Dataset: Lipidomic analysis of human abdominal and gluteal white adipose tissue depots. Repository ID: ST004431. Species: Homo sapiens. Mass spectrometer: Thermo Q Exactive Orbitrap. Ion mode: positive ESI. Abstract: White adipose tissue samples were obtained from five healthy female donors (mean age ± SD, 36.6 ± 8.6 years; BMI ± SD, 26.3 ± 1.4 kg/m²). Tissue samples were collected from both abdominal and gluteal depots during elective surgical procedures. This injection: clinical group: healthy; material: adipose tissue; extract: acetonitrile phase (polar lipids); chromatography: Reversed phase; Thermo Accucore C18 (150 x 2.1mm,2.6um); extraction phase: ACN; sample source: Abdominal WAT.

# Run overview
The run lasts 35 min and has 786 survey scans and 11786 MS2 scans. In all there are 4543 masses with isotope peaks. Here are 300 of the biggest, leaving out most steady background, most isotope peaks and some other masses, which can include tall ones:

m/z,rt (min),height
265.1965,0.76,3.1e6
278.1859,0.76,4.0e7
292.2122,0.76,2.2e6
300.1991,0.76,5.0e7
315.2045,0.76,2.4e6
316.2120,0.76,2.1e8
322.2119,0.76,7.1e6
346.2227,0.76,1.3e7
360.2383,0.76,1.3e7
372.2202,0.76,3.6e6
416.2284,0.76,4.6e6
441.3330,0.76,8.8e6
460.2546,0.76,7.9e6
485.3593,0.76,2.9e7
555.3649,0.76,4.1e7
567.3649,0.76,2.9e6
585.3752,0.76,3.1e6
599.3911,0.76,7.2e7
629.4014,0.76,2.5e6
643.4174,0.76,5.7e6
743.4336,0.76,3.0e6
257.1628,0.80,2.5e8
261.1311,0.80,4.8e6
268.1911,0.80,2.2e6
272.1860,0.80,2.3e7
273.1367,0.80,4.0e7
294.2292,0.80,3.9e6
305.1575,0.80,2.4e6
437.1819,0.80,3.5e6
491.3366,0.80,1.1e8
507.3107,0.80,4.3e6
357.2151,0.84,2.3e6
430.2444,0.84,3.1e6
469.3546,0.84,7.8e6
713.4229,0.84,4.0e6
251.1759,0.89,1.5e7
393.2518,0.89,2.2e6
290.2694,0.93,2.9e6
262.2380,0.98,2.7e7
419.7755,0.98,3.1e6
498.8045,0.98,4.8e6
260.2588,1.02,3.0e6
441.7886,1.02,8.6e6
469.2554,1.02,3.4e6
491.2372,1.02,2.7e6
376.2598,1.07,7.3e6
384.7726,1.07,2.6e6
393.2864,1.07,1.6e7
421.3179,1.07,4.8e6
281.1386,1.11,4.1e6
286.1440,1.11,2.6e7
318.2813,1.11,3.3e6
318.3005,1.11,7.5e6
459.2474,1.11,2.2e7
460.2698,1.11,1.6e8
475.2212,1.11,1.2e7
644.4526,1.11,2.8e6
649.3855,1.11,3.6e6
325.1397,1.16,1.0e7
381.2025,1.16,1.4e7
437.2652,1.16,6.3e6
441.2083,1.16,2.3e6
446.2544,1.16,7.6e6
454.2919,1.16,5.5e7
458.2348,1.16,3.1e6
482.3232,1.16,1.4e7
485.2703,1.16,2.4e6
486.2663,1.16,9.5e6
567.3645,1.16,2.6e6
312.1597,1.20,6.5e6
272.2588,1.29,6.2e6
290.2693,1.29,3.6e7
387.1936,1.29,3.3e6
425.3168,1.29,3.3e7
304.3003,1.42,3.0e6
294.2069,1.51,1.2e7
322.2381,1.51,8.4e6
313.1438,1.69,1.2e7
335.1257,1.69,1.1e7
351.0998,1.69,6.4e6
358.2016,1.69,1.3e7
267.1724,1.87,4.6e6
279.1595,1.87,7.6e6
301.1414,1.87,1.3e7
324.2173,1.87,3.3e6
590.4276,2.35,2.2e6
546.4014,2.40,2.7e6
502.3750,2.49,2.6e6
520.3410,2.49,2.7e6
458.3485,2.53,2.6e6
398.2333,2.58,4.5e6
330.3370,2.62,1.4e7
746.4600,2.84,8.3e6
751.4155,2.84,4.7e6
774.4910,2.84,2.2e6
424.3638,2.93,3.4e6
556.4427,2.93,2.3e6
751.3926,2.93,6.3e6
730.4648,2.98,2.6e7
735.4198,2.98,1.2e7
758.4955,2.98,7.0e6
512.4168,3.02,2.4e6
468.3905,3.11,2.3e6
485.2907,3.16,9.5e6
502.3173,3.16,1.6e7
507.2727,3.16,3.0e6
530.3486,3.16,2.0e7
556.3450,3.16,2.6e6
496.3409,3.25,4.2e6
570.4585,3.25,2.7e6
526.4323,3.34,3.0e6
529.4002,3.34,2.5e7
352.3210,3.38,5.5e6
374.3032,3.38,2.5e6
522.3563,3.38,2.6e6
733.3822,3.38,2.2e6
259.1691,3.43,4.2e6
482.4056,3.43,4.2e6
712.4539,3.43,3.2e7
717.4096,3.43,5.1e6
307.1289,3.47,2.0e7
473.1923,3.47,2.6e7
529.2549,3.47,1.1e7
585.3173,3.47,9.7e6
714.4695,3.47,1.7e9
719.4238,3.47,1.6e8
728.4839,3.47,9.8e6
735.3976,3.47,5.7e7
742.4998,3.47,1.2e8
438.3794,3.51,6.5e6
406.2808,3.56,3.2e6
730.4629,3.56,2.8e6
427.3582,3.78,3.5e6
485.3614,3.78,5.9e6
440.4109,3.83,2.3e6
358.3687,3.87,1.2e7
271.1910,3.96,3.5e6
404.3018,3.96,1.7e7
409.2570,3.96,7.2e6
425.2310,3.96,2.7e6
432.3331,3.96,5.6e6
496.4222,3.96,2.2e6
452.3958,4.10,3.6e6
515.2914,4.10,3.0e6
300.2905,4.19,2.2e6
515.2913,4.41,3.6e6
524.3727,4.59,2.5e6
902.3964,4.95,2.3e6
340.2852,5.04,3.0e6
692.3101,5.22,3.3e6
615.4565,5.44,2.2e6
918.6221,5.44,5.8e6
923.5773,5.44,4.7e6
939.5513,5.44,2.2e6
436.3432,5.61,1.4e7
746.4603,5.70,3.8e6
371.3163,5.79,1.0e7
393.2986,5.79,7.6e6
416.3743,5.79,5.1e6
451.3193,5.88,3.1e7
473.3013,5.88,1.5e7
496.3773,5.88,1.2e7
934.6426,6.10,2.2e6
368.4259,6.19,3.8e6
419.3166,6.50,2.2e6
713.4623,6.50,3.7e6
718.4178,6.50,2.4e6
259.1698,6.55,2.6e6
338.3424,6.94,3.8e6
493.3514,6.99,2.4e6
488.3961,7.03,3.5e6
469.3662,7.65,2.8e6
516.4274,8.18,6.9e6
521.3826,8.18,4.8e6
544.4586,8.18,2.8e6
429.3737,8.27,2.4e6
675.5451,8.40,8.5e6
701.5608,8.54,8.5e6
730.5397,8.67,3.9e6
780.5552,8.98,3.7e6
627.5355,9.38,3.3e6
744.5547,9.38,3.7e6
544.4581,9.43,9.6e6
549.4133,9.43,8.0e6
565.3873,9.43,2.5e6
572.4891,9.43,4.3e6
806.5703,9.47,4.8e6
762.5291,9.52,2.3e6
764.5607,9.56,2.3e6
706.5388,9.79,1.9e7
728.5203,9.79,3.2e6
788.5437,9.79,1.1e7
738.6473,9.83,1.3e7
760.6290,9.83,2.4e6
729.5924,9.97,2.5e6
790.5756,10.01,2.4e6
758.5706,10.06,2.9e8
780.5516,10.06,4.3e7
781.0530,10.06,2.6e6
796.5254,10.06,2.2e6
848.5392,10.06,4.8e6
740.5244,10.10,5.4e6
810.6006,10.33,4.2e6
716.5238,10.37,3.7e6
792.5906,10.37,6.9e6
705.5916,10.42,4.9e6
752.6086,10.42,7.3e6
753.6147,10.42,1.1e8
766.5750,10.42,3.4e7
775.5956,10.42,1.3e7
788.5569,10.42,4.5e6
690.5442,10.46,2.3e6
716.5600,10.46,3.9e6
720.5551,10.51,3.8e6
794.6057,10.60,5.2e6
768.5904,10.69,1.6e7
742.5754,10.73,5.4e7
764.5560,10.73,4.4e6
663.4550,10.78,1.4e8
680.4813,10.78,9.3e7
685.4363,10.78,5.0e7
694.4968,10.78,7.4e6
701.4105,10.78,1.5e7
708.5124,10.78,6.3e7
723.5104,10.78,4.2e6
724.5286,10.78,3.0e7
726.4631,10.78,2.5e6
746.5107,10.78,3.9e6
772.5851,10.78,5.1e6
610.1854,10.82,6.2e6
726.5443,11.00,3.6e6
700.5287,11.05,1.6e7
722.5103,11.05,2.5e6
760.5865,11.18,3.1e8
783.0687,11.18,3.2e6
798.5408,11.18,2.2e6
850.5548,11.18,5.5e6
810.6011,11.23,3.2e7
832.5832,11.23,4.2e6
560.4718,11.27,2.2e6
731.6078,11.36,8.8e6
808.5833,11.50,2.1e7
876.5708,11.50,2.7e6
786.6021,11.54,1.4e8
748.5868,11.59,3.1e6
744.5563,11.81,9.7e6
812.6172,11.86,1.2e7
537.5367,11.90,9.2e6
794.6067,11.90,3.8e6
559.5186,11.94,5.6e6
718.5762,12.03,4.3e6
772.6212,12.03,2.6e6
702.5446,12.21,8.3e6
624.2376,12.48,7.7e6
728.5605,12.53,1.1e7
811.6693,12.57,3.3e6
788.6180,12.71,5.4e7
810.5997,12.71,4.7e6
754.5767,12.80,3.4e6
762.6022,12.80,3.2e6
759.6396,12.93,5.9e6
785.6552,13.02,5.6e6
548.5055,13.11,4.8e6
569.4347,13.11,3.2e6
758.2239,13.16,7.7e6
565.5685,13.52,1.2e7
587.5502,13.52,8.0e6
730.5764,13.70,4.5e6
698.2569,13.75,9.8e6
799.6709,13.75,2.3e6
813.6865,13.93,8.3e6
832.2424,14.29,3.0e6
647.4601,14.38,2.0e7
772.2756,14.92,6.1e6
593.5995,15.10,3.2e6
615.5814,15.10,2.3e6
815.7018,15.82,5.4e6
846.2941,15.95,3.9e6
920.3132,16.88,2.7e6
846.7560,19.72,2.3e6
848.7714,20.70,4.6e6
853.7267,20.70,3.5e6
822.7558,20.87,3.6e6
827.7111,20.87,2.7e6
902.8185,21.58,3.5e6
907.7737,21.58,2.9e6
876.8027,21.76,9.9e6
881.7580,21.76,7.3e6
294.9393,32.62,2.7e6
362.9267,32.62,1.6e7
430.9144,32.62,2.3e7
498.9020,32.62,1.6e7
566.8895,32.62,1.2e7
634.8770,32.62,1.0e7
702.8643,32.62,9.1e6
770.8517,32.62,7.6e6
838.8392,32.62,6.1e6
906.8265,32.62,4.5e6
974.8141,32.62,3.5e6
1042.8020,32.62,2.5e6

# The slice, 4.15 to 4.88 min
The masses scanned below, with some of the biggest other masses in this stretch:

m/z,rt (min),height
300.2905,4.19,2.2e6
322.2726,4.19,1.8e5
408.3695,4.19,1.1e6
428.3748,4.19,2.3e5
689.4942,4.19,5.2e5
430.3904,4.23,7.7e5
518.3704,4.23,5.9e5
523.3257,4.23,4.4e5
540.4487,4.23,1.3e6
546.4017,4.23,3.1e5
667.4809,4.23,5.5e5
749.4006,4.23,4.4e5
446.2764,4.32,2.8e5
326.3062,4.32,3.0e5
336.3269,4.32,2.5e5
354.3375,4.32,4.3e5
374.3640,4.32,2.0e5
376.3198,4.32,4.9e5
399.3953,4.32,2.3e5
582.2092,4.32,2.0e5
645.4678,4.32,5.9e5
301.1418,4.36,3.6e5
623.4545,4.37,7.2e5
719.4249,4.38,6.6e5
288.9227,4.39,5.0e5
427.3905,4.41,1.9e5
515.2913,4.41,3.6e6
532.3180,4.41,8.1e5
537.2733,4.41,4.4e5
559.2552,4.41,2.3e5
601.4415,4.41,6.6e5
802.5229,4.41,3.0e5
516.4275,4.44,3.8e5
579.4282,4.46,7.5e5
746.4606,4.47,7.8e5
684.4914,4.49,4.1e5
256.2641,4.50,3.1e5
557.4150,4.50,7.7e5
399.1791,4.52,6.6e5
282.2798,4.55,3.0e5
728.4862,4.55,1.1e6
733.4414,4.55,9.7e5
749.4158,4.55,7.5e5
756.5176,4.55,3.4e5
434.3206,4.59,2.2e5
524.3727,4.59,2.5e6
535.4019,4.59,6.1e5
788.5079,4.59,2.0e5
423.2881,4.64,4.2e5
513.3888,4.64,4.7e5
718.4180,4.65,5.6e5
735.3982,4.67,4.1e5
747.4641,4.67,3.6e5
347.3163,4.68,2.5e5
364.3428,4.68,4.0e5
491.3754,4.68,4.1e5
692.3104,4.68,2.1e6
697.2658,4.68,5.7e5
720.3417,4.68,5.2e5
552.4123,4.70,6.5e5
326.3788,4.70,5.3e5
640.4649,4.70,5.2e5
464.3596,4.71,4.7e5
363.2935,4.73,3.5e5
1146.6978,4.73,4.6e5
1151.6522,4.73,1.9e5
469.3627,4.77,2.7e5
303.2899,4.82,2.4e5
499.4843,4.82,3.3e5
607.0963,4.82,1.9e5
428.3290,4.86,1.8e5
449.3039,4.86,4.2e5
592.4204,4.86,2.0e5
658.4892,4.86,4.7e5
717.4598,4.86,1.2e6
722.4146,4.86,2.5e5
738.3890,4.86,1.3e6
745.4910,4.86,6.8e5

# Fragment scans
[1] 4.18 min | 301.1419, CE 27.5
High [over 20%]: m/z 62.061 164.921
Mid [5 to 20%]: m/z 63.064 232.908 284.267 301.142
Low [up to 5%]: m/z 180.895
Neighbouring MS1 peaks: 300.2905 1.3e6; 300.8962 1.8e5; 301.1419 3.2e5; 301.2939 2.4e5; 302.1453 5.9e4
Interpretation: The ion is C16H22NaO4+. May be an in-source fragment. Some main peaks are unassigned, so the spectrum may be mixed. The spectrum may be mixed.

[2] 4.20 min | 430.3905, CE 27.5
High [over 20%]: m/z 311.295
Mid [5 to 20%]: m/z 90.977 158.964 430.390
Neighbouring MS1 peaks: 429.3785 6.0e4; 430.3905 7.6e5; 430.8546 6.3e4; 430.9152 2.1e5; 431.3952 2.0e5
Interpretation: The ion is C25H52NO4+. A better scan would help confirm this. Estimated probability 0.96.
Fragment ions:
  430.390: precursor
  311.295: C20H39O2+

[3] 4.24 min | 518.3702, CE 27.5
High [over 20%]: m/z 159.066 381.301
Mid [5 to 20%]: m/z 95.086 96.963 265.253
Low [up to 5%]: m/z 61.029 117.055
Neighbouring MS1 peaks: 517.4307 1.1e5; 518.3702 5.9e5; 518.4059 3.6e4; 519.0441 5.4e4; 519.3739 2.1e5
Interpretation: Likely formula C27H48O8 ([M+NH4]+, ion C27H52NO8+). Estimated probability 0.97.
Ranked candidates for C27H48O8 [M+NH4]+:
  0.45 2,3-diacetyloxypropyl 12-acetyloxyoctadecanoate, CCCCCCC(CCCCCCCCCCC(=O)OCC(COC(C)=O)OC(C)=O)OC(C)=O
  0.07 1,3-diacetyloxypropan-2-yl 12-acetyloxyoctadecanoate, CCCCCCC(CCCCCCCCCCC(=O)OC(COC(C)=O)COC(C)=O)OC(C)=O
  0.06 CCCCCCCC(CCCCCCCCCC(=O)OCC(COC(C)=O)OC(C)=O)OC(C)=O
  0.04 2,3-diacetyloxypropyl 9-acetyloxyoctadecanoate, CCCCCCCCCC(CCCCCCCC(=O)OCC(COC(C)=O)OC(C)=O)OC(C)=O
  0.03 1,3-diacetyloxypropan-2-yl 10-acetyloxyoctadecanoate, CCCCCCCCC(CCCCCCCCC(=O)OC(COC(C)=O)COC(C)=O)OC(C)=O
  0.35 not listed
Fragment ions:
  381.301: C23H41O4+
  265.253: C18H33O+
  159.066: C7H11O4+
  117.055: C5H9O3+
  95.086: C7H11+
  61.029: C2H5O2+

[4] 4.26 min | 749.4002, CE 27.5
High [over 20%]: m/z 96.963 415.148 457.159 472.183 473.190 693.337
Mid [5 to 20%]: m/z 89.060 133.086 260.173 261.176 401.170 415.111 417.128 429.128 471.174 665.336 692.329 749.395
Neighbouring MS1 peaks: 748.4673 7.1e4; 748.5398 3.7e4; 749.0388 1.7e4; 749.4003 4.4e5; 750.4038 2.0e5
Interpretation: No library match. No confident formula. By mass alone: 133.086 C6H13O3+, 89.060 C4H9O2+.

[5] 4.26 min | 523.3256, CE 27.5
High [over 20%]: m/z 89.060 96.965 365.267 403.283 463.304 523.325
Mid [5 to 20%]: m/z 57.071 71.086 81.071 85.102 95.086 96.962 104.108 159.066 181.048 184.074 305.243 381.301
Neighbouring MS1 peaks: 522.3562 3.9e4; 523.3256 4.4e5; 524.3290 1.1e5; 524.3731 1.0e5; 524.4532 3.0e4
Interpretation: Comes out with scan 3, and together they fit one molecule, C27H48O8, as [M+NH4]+ there and [M+Na]+ here. That would make the ion C27H48NaO8+.
Ranked candidates for C27H48O8 [M+Na]+:
  0.19 2,3-diacetyloxypropyl 12-acetyloxyoctadecanoate, CCCCCCC(CCCCCCCCCCC(=O)OCC(COC(C)=O)OC(C)=O)OC(C)=O
  0.04 1,3-diacetyloxypropan-2-yl 10-acetyloxyoctadecanoate, CCCCCCCCC(CCCCCCCCC(=O)OC(COC(C)=O)COC(C)=O)OC(C)=O
  0.04 CCCCCCCC(CCCCCCCCCC(=O)OCC(COC(C)=O)OC(C)=O)OC(C)=O
  0.04 1,3-diacetyloxypropan-2-yl 12-acetyloxyoctadecanoate, CCCCCCC(CCCCCCCCCCC(=O)OC(COC(C)=O)COC(C)=O)OC(C)=O
  0.04 1,3-diacetyloxypropan-2-yl 9-acetyloxyoctadecanoate, CCCCCCCCCC(CCCCCCCC(=O)OC(COC(C)=O)COC(C)=O)OC(C)=O
  0.65 not listed
Fragment ions:
  523.325: precursor
  463.304: C25H44NaO6+ loss of C2H4O2
  403.283: C23H40NaO4+
  381.301: C23H41O4+
  365.267: C20H38NaO4+
  181.048: C7H10NaO4+
  159.066: C7H11O4+
  95.086: C7H11+
  85.102: C6H13+
  81.071: C6H9+
  71.086: C5H11+
  57.071: C4H9+

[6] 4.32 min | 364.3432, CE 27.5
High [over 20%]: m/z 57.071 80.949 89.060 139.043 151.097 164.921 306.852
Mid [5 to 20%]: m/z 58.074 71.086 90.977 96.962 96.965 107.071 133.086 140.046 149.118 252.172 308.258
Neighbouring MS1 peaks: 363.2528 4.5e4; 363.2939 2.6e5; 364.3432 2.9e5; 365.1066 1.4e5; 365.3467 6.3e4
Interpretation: Tentatively 2-[2-(2-tetradecoxyethoxy)ethoxy]ethanol, CCCCCCCCCCCCCCOCCOCCOCCO or a related isomer (C20H42O4, [M+NH4]+). Estimated probability 0.54.
Fragment ions:
  151.097: C6H15O4+
  149.118: C7H17O3+
  107.071: C4H11O3+
  71.086: C5H11+
  57.071: C4H9+

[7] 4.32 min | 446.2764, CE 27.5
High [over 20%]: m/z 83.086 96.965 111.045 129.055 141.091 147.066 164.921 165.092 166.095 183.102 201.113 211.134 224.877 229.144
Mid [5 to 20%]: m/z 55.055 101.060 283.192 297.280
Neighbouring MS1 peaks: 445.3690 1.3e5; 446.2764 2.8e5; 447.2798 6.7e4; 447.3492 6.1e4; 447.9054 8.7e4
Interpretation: Likely formula C22H36O8 ([M+NH4]+, ion C22H40NO8+). Estimated probability 0.77.
Ranked candidates for C22H36O8 [M+NH4]+:
  0.10 O=C1CCCCC(=O)OCCCCOC(=O)CCCCC(=O)OCCCCCCO1 (in silico)
  0.06 CC1(C)COC(=O)CCCCC(=O)OCC(C)(C)COC(=O)CCCCC(=O)OC1
  0.84 not listed
Fragment ions:
  297.280: C19H37O2+
  283.192: C16H27O4+
  229.144: C12H21O4+
  211.134: C12H19O3+
  201.113: C10H17O4+
  183.102: C10H15O3+
  165.092: C10H13O2+
  147.066: C6H11O4+
  141.091: C8H13O2+
  129.055: C6H9O3+
  111.045: C6H7O2+
  101.060: C5H9O2+
  83.086: C6H11+
  55.055: C4H7+

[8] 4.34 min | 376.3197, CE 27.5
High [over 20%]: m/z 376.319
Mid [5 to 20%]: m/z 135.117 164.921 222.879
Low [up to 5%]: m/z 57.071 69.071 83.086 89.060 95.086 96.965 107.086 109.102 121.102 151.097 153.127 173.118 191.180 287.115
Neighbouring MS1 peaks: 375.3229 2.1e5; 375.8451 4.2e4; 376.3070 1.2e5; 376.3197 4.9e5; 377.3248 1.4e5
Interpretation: The ion is C22H43NNaO2+. Another ion of the same compound would help confirm this. Estimated probability 0.97.
Fragment ions:
  376.319: precursor
  191.180: C14H23+
  153.127: C10H17O+
  135.117: C10H15+
  121.102: C9H13+
  109.102: C8H13+
  107.086: C8H11+
  95.086: C7H11+
  83.086: C6H11+
  69.071: C5H9+
  57.071: C4H9+

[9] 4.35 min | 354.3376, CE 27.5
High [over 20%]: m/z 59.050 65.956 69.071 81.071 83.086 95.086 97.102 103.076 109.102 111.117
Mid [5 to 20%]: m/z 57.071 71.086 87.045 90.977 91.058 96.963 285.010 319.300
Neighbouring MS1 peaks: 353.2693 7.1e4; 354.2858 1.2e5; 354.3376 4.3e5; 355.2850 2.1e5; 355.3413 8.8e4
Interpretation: The ion is C22H44NO2+. Estimated probability 0.99.
Fragment ions:
  319.300: C22H39O+ loss of H2O + NH3
  111.117: C8H15+
  109.102: C8H13+
  103.076: C5H11O2+
  97.102: C7H13+
  95.086: C7H11+
  87.045: C4H7O2+
  83.086: C6H11+
  81.071: C6H9+
  71.086: C5H11+
  69.071: C5H9+
  59.050: C3H7O+
  57.071: C4H9+

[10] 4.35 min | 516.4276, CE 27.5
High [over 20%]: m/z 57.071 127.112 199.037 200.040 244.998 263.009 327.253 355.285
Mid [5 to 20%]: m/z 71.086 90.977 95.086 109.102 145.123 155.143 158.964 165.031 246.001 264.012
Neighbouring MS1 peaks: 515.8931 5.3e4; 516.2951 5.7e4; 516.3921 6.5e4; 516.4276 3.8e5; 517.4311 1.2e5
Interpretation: The ion is C29H58NO6+.

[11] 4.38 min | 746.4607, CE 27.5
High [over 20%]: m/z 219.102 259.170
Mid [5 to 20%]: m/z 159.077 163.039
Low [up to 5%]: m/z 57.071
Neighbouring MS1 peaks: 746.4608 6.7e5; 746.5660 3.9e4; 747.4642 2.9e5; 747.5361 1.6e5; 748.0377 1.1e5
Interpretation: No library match. Candidate ion formulas, none certain: C40H64N3O10+, score 0.10. By mass alone: 159.077 C6H11N2O3+.

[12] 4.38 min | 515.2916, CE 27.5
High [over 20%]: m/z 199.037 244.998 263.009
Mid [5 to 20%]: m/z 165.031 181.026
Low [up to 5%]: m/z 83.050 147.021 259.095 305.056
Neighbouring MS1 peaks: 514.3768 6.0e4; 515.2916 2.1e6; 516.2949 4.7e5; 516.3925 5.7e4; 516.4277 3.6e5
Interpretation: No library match. Candidate ion formulas, none certain: C23H49O8P2+, score 0.42.

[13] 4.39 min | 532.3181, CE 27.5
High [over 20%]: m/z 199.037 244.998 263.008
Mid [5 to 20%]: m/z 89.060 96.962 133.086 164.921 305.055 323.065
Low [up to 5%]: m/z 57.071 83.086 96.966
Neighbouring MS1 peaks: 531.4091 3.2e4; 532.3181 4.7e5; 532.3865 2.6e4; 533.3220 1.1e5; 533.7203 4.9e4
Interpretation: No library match. Candidate ion formulas, none certain: C23H52NO8P2+, score 0.16. By mass alone: 133.086 C6H13O3+, 89.060 C4H9O2+.

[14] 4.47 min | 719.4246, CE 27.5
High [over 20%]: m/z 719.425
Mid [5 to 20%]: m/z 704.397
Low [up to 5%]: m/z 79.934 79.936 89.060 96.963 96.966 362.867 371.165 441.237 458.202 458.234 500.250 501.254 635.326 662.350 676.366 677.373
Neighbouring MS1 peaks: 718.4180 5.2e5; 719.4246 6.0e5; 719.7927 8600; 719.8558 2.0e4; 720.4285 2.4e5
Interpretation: Ion formula probably C40H60N2NaO8+. Another ion of the same compound would help confirm this.

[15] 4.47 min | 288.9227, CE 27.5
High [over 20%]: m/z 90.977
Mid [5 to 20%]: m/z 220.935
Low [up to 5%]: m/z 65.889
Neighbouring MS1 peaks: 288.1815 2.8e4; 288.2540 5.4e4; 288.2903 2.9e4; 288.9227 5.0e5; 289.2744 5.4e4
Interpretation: Reads as inorganic or metal-containing ion. Estimated probability 0.80.

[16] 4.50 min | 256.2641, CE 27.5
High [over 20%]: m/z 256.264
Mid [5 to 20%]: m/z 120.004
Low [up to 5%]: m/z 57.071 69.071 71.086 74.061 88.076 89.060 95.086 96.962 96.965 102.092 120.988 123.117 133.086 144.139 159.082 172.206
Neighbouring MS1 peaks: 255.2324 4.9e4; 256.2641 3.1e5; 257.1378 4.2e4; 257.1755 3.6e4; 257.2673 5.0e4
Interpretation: Likely formula C16H33NO ([M+H]+, ion C16H34NO+).

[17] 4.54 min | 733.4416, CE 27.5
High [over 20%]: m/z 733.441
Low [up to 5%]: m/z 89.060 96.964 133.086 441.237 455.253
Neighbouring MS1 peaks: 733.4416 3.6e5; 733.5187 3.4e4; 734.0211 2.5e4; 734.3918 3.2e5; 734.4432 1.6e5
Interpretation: Likely formula C41H62N2O8 ([M+Na]+, ion C41H62N2NaO8+). Another ion of the same compound would help confirm this. Estimated probability 0.72.
Fragment ions:
  733.441: precursor
  455.253: C24H36N2NaO5+
  441.237: C23H34N2NaO5+

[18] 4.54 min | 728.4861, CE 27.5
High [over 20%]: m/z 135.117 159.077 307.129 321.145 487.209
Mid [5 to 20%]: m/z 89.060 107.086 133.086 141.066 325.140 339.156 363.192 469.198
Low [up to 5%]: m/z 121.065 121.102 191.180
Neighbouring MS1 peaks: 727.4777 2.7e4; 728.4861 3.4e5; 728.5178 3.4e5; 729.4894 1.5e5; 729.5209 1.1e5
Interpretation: Appears at about the same time as scan 17, and the two masses fit one molecule, C41H62N2O8, as [M+Na]+ there and [M+NH4]+ here. So this ion is probably C41H66N3O8+.
Ranked candidates for C41H62N2O8 [M+NH4]+:
  0.06 CC(C)(C)c1cc(CCCC(=O)OCCNC(=O)C(=O)NCCOC(=O)CCc2cc(C(C)(C)C)c(O)c(C(C)(C)C)c2)cc(C(C)(C)C)c1O (in silico)
  0.03 COc1c(C(C)(C)C)cc(CCC(=O)OCCNC(=O)C(=O)NCCOC(=O)CCc2cc(C(C)(C)C)c(O)c(C(C)(C)C)c2)cc1C(C)(C)C (in silico)
  0.03 CC(C)(C)c1cc(CCC(=O)OCCNC(=O)CC(=O)NCCOC(=O)CCc2cc(C(C)(C)C)c(O)c(C(C)(C)C)c2)cc(C(C)(C)C)c1O
  0.88 not listed
Fragment ions:
  487.209: C25H31N2O8+
  363.192: C19H27N2O5+
  339.156: C16H23N2O6+
  325.140: C15H21N2O6+
  321.145: C16H21N2O5+
  307.129: C15H19N2O5+
  191.180: C14H23+
  159.077: C6H11N2O3+
  141.066: C6H9N2O2+
  135.117: C10H15+
  121.102: C9H13+
  121.065: C8H9O+
  107.086: C8H11+

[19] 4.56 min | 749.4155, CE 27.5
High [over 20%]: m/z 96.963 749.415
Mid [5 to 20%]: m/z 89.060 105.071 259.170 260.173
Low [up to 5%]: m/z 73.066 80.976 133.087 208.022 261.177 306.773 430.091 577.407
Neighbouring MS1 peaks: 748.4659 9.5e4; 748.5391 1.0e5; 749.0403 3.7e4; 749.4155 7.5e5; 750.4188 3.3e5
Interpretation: Comes out with scan 17, and the two masses fit one molecule, C41H62N2O8, as [M+Na]+ there and [M+K]+ here. That would make the ion C41H62KN2O8+.
Fragment ions:
  749.415: precursor
  577.407: C39H56KN+•
  430.091: C19H21KNO8+
  259.170: C17H23O2+
  105.071: C8H9+
  73.066: C4H9O+

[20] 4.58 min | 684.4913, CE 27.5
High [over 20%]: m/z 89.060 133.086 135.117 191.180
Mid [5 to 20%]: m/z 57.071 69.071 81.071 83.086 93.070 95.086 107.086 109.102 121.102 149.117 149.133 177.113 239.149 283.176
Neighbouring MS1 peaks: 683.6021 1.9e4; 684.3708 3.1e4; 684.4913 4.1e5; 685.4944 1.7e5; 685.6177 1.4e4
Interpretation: Ion formula probably C34H70NO12+. Estimated probability 0.70.
Ranked candidates for C34H66O12 [M+NH4]+:
  0.35 CC(C)CC(C)(C#CC(C)(CC(C)C)OCCOCCOCCOCCOCCO)OCCOCCOCCOCCOCCO
  0.65 not listed
Fragment ions:
  283.176: C12H27O7+
  239.149: C10H23O6+
  191.180: C14H23+
  177.113: C8H17O4+
  149.133: C11H17+
  149.117: C7H17O3+
  135.117: C10H15+
  133.086: C6H13O3+
  121.102: C9H13+
  109.102: C8H13+
  107.086: C8H11+
  95.086: C7H11+
  93.070: C7H9+
  89.060: C4H9O2+
  83.086: C6H11+
  81.071: C6H9+
  69.071: C5H9+
  57.071: C4H9+

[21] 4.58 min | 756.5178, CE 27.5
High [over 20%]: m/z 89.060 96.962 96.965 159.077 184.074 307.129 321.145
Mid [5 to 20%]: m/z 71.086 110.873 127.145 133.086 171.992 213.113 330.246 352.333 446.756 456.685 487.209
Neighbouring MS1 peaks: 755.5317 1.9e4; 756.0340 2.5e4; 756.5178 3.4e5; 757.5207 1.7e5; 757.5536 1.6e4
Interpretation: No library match. No confident formula. By mass alone: 159.077 C6H11N2O3+, 133.086 C6H13O3+, 89.060 C4H9O2+, 71.086 C5H11+. Commonly read as 89.060 (polyethylene glycol unit), though other structures fit.

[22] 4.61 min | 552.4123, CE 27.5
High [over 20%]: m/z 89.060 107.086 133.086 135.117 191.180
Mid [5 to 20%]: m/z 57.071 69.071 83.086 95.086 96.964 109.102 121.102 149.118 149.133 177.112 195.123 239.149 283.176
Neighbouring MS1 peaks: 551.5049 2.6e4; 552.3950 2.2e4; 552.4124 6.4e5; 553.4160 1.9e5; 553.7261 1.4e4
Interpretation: Ion formula probably C28H58NO9+. Estimated probability 0.64.
Fragment ions:
  283.176: C12H27O7+
  239.149: C10H23O6+
  195.123: C8H19O5+
  191.180: C14H23+
  177.112: C8H17O4+
  149.133: C11H17+
  149.118: C7H17O3+
  135.117: C10H15+
  133.086: C6H13O3+
  121.102: C9H13+
  109.102: C8H13+
  107.086: C8H11+
  95.086: C7H11+
  89.060: C4H9O2+
  83.086: C6H11+
  69.071: C5H9+
  57.071: C4H9+

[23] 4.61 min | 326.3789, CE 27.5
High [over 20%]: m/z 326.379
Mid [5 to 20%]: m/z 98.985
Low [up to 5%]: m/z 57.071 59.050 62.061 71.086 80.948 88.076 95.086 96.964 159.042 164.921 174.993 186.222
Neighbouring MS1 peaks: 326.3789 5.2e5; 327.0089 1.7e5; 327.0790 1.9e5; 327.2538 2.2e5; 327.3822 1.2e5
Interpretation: Ion formula probably C22H48N+.

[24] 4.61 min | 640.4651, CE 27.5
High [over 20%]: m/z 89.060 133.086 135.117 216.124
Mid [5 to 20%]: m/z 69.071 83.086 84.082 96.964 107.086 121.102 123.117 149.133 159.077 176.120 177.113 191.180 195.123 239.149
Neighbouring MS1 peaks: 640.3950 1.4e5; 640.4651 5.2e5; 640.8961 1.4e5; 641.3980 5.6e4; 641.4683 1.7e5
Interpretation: Ion formula probably C32H66NO11+. The call may need more than this one scan. Estimated probability 0.79.
Fragment ions:
  239.149: C10H23O6+
  216.124: C10H18NO4+
  195.123: C8H19O5+
  191.180: C14H23+
  177.113: C8H17O4+
  176.120: C12H16O+•
  149.133: C11H17+
  135.117: C10H15+
  133.086: C6H13O3+
  123.117: C9H15+
  121.102: C9H13+
  107.086: C8H11+
  89.060: C4H9O2+
  83.086: C6H11+
  69.071: C5H9+

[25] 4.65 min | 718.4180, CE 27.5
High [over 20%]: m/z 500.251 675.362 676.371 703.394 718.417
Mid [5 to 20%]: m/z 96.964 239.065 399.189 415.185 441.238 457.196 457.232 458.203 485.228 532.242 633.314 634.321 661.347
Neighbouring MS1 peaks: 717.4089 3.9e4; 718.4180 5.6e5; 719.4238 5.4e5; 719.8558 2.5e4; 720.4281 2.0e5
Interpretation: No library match. No confident formula. Losses from the precursor: C3H6 to 676.371.

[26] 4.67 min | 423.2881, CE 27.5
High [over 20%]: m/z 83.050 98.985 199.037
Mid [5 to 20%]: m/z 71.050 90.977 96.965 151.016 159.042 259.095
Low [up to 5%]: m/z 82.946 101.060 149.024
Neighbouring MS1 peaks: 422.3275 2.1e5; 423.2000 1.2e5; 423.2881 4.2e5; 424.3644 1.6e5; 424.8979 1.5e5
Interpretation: Ion formula probably C21H44O6P+. Estimated probability 0.52.
Fragment ions:
  199.037: C5H12O6P+
  159.042: C3H12O5P+
  151.016: C4H8O4P+
  101.060: C5H9O2+
  98.985: H4O4P+
  83.050: C5H7O+
  71.050: C4H7O+

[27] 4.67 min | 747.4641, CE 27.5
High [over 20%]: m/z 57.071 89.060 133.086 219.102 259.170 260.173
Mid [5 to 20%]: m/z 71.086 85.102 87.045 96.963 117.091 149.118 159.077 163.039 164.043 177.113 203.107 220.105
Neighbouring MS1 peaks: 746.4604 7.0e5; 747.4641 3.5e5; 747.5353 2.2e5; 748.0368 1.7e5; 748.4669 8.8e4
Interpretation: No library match. Candidate ion formulas, none certain: C37H67N2O13+, score 0.12. By mass alone: 159.077 C6H11N2O3+, 149.118 C7H17O3+, 133.086 C6H13O3+, 117.091 C6H13O2+, 89.060 C4H9O2+, 87.045 C4H7O2+, 85.102 C6H13+. Commonly read as 133.086 (polyethylene glycol unit), 89.060 (polyethylene glycol unit), though other structures fit.

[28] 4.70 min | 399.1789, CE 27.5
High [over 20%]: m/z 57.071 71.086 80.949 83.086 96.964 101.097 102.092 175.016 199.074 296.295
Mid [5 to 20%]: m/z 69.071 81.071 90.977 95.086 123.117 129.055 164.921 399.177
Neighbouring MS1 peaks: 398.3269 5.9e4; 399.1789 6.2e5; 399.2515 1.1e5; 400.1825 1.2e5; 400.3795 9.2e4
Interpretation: The ion is C18H32KO7+. Another ion of the same compound would help confirm this. Estimated probability 0.91.
Fragment ions:
  399.177: precursor
  199.074: C8H16KO3+
  175.016: C8H8KO2+
  129.055: C6H9O3+
  123.117: C9H15+
  101.097: C6H13O+
  95.086: C7H11+
  83.086: C6H11+
  81.071: C6H9+
  71.086: C5H11+
  69.071: C5H9+
  57.071: C4H9+

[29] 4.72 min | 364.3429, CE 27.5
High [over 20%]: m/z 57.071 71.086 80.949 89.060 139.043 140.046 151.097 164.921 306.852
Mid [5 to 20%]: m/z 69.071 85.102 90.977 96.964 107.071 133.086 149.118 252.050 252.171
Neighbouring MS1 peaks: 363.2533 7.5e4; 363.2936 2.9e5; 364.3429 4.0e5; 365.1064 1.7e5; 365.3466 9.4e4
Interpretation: Tentatively 2-[2-(2-tetradecoxyethoxy)ethoxy]ethanol, CCCCCCCCCCCCCCOCCOCCOCCO or a related isomer (C20H42O4, [M+NH4]+). Estimated probability 0.54.
Fragment ions:
  151.097: C6H15O4+
  149.118: C7H17O3+
  107.071: C4H11O3+
  85.102: C6H13+
  71.086: C5H11+
  69.071: C5H9+
  57.071: C4H9+

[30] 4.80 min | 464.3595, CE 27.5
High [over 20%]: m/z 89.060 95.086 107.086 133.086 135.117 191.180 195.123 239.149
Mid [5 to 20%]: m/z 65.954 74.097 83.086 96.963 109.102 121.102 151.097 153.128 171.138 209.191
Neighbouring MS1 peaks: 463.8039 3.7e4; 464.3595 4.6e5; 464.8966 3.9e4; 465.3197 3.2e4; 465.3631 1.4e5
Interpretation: Ion formula probably C24H50NO7+. The call may need more than this one scan. Estimated probability 0.81.
Ranked candidates for C24H46O7 [M+NH4]+:
  0.48 Tetraethylene glycol di(2-ethylhexanoate), CCCCC(CC)C(=O)OCCOCCOCCOCCOC(=O)C(CC)CCCC
  0.03 2-[2-[2-(2-octanoyloxyethoxy)ethoxy]ethoxy]ethyl octanoate, CCCCCCCC(=O)OCCOCCOCCOCCOC(=O)CCCCCCC
  0.49 not listed
Fragment ions:
  239.149: C10H23O6+
  209.191: C14H25O+
  195.123: C8H19O5+
  191.180: C14H23+
  171.138: C10H19O2+
  153.128: C10H17O+
  151.097: C6H15O4+
  135.117: C10H15+
  121.102: C9H13+
  109.102: C8H13+
  107.086: C8H11+
  95.086: C7H11+
  83.086: C6H11+

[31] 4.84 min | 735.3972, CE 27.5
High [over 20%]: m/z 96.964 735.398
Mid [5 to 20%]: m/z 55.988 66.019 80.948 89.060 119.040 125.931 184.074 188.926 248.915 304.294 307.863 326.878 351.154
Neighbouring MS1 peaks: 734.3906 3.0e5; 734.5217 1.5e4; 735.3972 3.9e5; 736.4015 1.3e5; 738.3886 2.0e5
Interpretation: Ion formula probably C40H60KN2O8+. Another ion of the same compound would help confirm this.

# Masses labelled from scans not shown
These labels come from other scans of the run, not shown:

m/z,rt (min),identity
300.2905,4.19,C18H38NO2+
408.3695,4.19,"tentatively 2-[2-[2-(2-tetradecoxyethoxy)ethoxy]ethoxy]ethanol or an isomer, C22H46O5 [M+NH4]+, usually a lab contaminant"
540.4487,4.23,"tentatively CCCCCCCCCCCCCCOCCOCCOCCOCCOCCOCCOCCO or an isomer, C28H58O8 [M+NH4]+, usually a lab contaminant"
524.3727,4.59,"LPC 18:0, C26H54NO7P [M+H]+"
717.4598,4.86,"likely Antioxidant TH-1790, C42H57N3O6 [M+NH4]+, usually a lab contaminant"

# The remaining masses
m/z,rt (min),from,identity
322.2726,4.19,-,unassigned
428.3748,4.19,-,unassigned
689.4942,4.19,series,"likely an ethoxylated polymer, one of a series with steps of C2H4O"
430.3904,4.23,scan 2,probably C25H52NO4+
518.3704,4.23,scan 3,probably C27H48O8 [M+NH4]+
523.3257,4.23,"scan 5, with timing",probably [M+Na]+ of the molecule that gives 518.3704 (C27H48O8)
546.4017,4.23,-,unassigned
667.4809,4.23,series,"likely an ethoxylated polymer, one of a series with steps of C2H4O"
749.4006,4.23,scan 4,unassigned
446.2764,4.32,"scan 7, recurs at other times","probably C22H36O8 [M+NH4]+ (perhaps background, or a peak's tail)"
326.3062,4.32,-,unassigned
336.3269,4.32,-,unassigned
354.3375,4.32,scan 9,C22H44NO2+
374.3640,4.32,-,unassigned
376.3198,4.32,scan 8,probably C22H43NNaO2+
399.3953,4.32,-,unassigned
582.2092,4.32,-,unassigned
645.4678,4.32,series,"likely an ethoxylated polymer, one of a series with steps of C2H4O"
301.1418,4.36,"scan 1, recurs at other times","probably C16H22NaO4+ (the spectrum may be mixed) (perhaps background, or a peak's tail)"
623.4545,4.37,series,"likely an ethoxylated polymer, one of a series with steps of C2H4O"
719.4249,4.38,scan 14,tentatively C40H60N2NaO8+
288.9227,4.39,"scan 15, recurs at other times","probably an inorganic or metal-containing ion (perhaps background, or a peak's tail)"
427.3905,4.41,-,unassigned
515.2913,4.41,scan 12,unassigned
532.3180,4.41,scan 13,unassigned
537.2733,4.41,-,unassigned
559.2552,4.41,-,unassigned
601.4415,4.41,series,"likely an ethoxylated polymer, one of a series with steps of C2H4O"
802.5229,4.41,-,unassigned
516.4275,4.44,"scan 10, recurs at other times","probably C29H58NO6+ (perhaps background, or a peak's tail)"
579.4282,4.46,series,"likely an ethoxylated polymer, one of a series with steps of C2H4O"
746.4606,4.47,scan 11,unassigned
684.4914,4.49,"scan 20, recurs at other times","tentatively C34H70NO12+ (perhaps background, or a peak's tail)"
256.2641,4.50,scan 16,probably C16H33NO [M+H]+
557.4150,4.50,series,"likely an ethoxylated polymer, one of a series with steps of C2H4O"
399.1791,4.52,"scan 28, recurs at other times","probably C18H32KO7+ (perhaps background, or a peak's tail)"
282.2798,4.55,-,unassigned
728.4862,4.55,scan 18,probably C41H62N2O8 [M+NH4]+ (the spectrum may be mixed)
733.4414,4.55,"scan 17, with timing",probably [M+Na]+ of the molecule that gives 728.4862 (C41H62N2O8)
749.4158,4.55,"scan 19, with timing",probably [M+K]+ of the molecule that gives 728.4862 (C41H62N2O8)
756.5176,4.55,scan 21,unassigned
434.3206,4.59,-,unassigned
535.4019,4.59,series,"likely an ethoxylated polymer, one of a series with steps of C2H4O"
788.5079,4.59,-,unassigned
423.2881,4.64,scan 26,tentatively C21H44O6P+
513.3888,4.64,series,"likely an ethoxylated polymer, one of a series with steps of C2H4O"
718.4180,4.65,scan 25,unassigned
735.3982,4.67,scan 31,tentatively C40H60KN2O8+
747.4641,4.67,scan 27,unassigned
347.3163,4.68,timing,"probably [M+H]+ of the molecule that gives 364.3428 (tentatively 2-[2-(2-tetradecoxyethoxy)ethoxy]ethanol or an isomer), usually a lab contaminant"
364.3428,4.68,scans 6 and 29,"tentatively 2-[2-(2-tetradecoxyethoxy)ethoxy]ethanol or an isomer, C20H42O4 [M+NH4]+, usually a lab contaminant"
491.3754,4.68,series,"likely an ethoxylated polymer, one of a series with steps of C2H4O"
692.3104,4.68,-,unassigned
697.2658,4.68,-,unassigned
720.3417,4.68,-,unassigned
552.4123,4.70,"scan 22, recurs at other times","tentatively C28H58NO9+ (perhaps background, or a peak's tail)"
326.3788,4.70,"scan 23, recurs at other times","tentatively C22H48N+ (perhaps background, or a peak's tail)"
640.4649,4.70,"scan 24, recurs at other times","tentatively C32H66NO11+ (perhaps background, or a peak's tail)"
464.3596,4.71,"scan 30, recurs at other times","tentatively C24H50NO7+ (perhaps background, or a peak's tail)"
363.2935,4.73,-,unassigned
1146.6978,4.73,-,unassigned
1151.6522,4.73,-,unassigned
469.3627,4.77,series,"likely an ethoxylated polymer, one of a series with steps of C2H4O"
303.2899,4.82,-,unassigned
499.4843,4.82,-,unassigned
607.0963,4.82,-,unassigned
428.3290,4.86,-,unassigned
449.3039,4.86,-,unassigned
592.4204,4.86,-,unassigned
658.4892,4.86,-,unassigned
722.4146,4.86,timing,"probably [M+Na]+ of the molecule that gives 717.4598 (likely Antioxidant TH-1790), usually a lab contaminant"
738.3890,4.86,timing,"probably [M+K]+ of the molecule that gives 717.4598 (likely Antioxidant TH-1790), usually a lab contaminant"
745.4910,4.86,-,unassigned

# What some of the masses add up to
- At 4.23 min, 2 masses probably come from one molecule, C27H48O8: 518.3704 [M+NH4]+ and 523.3257 [M+Na]+.
- At 4.55 min, 3 masses probably come from one molecule, C41H62N2O8: 728.4862 [M+NH4]+, 733.4414 [M+Na]+ and 749.4158 [M+K]+.
- At 4.68 min, 2 masses probably come from one molecule, tentatively 2-[2-(2-tetradecoxyethoxy)ethoxy]ethanol or an isomer (C20H42O4), usually a lab contaminant: 364.3428 [M+NH4]+ and 347.3163 [M+H]+.
- At 4.86 min, 3 masses probably come from one molecule, likely Antioxidant TH-1790 (C42H57N3O6), usually a lab contaminant: 717.4598 [M+NH4]+, 722.4146 [M+Na]+ and 738.3890 [M+K]+.